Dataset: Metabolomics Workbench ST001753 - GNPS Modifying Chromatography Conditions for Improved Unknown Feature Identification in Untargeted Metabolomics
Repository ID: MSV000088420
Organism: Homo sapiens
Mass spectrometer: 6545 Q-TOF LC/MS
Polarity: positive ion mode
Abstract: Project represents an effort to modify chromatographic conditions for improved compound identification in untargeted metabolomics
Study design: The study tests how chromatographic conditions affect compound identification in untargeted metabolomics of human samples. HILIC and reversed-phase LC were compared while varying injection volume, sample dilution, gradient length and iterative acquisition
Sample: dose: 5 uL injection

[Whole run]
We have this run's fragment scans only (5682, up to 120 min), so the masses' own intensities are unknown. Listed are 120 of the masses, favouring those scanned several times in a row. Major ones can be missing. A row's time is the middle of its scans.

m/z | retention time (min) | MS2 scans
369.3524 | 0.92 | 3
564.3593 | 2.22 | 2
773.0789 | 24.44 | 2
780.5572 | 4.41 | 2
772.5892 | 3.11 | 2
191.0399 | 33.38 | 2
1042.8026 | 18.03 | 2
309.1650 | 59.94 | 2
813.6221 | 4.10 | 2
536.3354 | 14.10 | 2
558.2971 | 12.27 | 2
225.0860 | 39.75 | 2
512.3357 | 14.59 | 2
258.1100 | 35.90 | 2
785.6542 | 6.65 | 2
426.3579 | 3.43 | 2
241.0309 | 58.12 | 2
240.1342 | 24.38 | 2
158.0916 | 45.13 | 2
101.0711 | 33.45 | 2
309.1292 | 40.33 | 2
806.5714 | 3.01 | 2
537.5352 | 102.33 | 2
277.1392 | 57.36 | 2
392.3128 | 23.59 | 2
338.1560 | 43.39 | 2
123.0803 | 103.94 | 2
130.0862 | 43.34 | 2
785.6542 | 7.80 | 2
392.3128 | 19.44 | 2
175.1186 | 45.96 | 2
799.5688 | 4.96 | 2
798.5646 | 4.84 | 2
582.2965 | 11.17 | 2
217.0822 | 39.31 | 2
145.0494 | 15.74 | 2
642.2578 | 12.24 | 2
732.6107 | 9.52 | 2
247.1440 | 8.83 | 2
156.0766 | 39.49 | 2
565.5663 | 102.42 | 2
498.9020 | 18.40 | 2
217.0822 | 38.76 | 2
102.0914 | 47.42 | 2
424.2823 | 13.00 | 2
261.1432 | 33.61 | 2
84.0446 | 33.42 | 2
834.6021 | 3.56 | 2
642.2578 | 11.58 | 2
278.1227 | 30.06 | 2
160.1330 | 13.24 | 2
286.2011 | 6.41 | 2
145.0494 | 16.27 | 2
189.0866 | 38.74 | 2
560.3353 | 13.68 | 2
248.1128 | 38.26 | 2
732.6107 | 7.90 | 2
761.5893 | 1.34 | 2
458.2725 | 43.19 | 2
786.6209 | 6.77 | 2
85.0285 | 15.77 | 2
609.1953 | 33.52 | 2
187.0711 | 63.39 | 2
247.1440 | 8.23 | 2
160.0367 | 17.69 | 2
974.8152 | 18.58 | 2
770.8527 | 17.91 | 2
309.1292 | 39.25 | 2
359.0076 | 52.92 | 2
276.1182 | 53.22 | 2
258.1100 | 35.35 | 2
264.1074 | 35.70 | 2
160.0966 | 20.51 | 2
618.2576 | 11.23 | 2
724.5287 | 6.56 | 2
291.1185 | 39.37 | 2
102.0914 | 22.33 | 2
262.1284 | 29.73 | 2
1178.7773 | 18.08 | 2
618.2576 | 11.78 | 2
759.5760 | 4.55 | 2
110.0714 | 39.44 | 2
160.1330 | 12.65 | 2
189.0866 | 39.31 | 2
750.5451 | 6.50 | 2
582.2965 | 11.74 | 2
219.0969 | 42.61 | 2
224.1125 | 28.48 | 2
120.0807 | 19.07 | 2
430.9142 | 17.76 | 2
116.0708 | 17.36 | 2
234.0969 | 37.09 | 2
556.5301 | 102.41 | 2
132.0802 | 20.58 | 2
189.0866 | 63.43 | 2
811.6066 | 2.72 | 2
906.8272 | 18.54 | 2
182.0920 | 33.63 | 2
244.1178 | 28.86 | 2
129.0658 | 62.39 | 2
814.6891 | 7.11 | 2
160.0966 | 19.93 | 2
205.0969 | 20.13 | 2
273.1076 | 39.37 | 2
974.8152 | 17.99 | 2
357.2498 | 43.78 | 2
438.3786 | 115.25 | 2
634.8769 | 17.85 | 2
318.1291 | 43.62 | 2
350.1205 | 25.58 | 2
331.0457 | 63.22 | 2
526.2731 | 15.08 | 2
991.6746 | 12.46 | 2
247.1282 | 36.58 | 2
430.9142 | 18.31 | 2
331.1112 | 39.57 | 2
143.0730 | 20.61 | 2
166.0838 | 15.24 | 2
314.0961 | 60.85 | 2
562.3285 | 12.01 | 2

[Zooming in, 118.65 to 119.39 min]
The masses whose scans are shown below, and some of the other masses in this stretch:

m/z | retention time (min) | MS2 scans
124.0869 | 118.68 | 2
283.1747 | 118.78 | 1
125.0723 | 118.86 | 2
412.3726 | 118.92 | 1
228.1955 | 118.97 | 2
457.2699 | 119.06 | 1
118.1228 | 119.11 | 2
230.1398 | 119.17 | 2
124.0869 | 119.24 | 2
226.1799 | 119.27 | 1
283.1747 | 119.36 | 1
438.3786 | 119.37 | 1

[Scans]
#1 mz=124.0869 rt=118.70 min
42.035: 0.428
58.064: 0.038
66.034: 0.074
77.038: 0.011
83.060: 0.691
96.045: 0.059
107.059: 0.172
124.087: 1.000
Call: Ion formula C6H10N3+; adduct and structure open.
Peak assignments: 42.035 C2H4N+; 66.034 C4H4N+; 83.060 C4H7N2+; 107.059 C6H7N2+; 124.087 precursor

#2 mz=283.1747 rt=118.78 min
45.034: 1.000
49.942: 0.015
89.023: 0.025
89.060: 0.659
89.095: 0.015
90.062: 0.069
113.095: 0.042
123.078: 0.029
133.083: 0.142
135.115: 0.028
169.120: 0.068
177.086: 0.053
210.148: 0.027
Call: Hexaethylene glycol, OCCOCCOCCOCCOCCOCCO or a close isomer (C12H26O7, [M+H]+). Class: Organooxygen compounds.
Structure candidates for C12H26O7 [M+H]+, most likely first: Hexaethylene glycol, OCCOCCOCCOCCOCCOCCO, p=48%; none of these, p=52%
Peak assignments: 45.034 C2H5O+; 89.060 C4H9O2+; 113.095 C7H13O+

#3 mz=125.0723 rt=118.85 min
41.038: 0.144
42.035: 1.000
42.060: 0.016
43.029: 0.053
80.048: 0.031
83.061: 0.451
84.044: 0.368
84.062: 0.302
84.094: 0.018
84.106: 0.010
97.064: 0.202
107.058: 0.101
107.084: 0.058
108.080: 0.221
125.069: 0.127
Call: Ion formula C6H9N2O+; adduct and structure open.
Peak assignments: 41.038 C3H5+; 42.035 C2H4N+; 83.061 C4H7N2+; 84.044 C4H6NO+

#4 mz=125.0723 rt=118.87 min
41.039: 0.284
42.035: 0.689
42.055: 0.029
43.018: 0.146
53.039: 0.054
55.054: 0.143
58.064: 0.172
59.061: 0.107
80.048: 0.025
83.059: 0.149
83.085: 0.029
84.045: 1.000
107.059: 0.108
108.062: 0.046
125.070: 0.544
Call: Ion formula C6H9N2O+; adduct and structure open.
Peak assignments: 41.039 C3H5+; 42.035 C2H4N+; 43.018 C2H3O+; 53.039 C4H5+; 55.054 C4H7+; 58.064 C3H8N+; 59.061 C2H7N2+; 83.059 C4H7N2+; 84.045 C4H6NO+; 107.059 C6H7N2+; 125.070 precursor

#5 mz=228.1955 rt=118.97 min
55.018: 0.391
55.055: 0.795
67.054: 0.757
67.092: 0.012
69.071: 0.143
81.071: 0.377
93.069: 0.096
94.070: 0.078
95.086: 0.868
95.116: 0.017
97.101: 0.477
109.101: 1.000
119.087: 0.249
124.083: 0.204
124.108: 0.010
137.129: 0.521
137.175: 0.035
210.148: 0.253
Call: Ion formula C13H26NO2+; adduct and structure open.
Peak assignments: 55.018 C3H3O+; 55.055 C4H7+; 67.054 C5H7+; 93.069 C7H9+; 95.086 C7H11+; 97.101 C7H13+; 109.101 C8H13+

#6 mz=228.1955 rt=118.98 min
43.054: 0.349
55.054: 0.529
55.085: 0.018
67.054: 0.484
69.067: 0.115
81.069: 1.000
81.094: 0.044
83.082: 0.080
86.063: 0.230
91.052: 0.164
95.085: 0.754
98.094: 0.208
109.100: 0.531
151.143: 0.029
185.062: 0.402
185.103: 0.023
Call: Ion formula C13H26NO2+; adduct and structure open.
Peak assignments: 43.054 C3H7+; 55.054 C4H7+; 67.054 C5H7+; 81.069 C6H9+; 95.085 C7H11+; 109.100 C8H13+

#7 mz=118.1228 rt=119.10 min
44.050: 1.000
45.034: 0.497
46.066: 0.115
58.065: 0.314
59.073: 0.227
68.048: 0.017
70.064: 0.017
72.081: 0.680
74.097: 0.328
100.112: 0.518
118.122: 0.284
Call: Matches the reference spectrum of N,N-Diethylethanolamine. Formula C6H15NO, ion [M+H]+, structure N(CC)(CC)CCO.
Peak assignments: 44.050 C2H6N+; 45.034 C2H5O+; 46.066 C2H8N+; 58.065 C3H8N+; 70.064 C4H8N+; 72.081 C4H10N+; 74.097 C4H12N+; 100.112 C6H14N+; 118.122 precursor

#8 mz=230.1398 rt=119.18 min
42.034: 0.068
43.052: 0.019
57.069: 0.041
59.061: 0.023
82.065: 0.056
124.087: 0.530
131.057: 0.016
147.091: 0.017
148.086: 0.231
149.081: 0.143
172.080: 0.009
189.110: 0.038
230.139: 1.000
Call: Ion formula C12H16N5+; adduct and structure open.
Peak assignments: 42.034 C2H4N+; 59.061 C2H7N2+; 82.065 C5H8N+; 124.087 C6H10N3+; 148.086 C8H10N3+; 149.081 C7H9N4+; 230.139 precursor

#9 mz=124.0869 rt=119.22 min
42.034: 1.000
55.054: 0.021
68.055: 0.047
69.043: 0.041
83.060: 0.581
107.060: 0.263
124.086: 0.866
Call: Ion formula C6H10N3+; adduct and structure open. May be an in-source fragment.
Peak assignments: 42.034 C2H4N+; 83.060 C4H7N2+; 107.060 C6H7N2+; 124.086 precursor

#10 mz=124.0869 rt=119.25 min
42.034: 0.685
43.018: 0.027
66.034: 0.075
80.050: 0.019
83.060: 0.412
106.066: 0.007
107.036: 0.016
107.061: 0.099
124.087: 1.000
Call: Ion formula C6H10N3+; adduct and structure open.
Peak assignments: 42.034 C2H4N+; 66.034 C4H4N+; 83.060 C4H7N2+; 107.061 C6H7N2+; 124.087 precursor

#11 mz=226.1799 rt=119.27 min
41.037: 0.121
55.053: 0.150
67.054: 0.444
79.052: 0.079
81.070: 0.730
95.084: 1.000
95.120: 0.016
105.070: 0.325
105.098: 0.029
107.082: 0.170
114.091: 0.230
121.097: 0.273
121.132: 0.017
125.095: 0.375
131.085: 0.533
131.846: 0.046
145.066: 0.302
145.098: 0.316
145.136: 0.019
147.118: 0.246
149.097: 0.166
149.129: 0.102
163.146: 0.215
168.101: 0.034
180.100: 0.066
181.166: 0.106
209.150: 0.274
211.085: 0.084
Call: Ion formula C13H24NO2+; adduct and structure open.
Peak assignments: 55.053 C4H7+; 67.054 C5H7+; 81.070 C6H9+; 95.084 C7H11+; 105.070 C8H9+; 114.091 C6H12NO+; 125.095 C8H13O+; 131.085 C10H11+; 147.118 C11H15+

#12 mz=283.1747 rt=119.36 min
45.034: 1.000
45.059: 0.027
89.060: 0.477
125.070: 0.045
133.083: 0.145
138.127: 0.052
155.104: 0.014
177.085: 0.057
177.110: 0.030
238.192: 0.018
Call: Hexaethylene glycol, OCCOCCOCCOCCOCCOCCO or a close isomer (C12H26O7, [M+H]+). Class: Organooxygen compounds.
Structure candidates for C12H26O7 [M+H]+, most likely first: Hexaethylene glycol, OCCOCCOCCOCCOCCOCCO, p=48%; none of these, p=52%
Peak assignments: 45.034 C2H5O+; 89.060 C4H9O2+

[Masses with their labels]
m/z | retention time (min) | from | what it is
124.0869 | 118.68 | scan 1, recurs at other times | C6H10N3+ (perhaps background, or a peak's tail)
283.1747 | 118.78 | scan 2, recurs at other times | Hexaethylene glycol or an isomer, C12H26O7 [M+H]+, usually a lab contaminant (perhaps background, or a peak's tail)
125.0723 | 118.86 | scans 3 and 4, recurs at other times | C6H9N2O+ (perhaps background, or a peak's tail)
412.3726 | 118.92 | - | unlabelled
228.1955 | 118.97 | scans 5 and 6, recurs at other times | C13H26NO2+ (perhaps background, or a peak's tail)
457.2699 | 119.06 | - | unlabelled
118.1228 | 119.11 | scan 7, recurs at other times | putatively N,N-Diethylethanolamine, C6H15NO [M+H]+, usually a lab contaminant (perhaps background, or a peak's tail)
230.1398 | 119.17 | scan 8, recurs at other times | C12H16N5+ (perhaps background, or a peak's tail)
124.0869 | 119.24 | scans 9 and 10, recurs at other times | C6H10N3+ (perhaps background, or a peak's tail)
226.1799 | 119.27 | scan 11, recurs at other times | C13H24NO2+ (perhaps background, or a peak's tail)
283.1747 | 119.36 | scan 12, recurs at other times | Hexaethylene glycol or an isomer, C12H26O7 [M+H]+, usually a lab contaminant (perhaps background, or a peak's tail)
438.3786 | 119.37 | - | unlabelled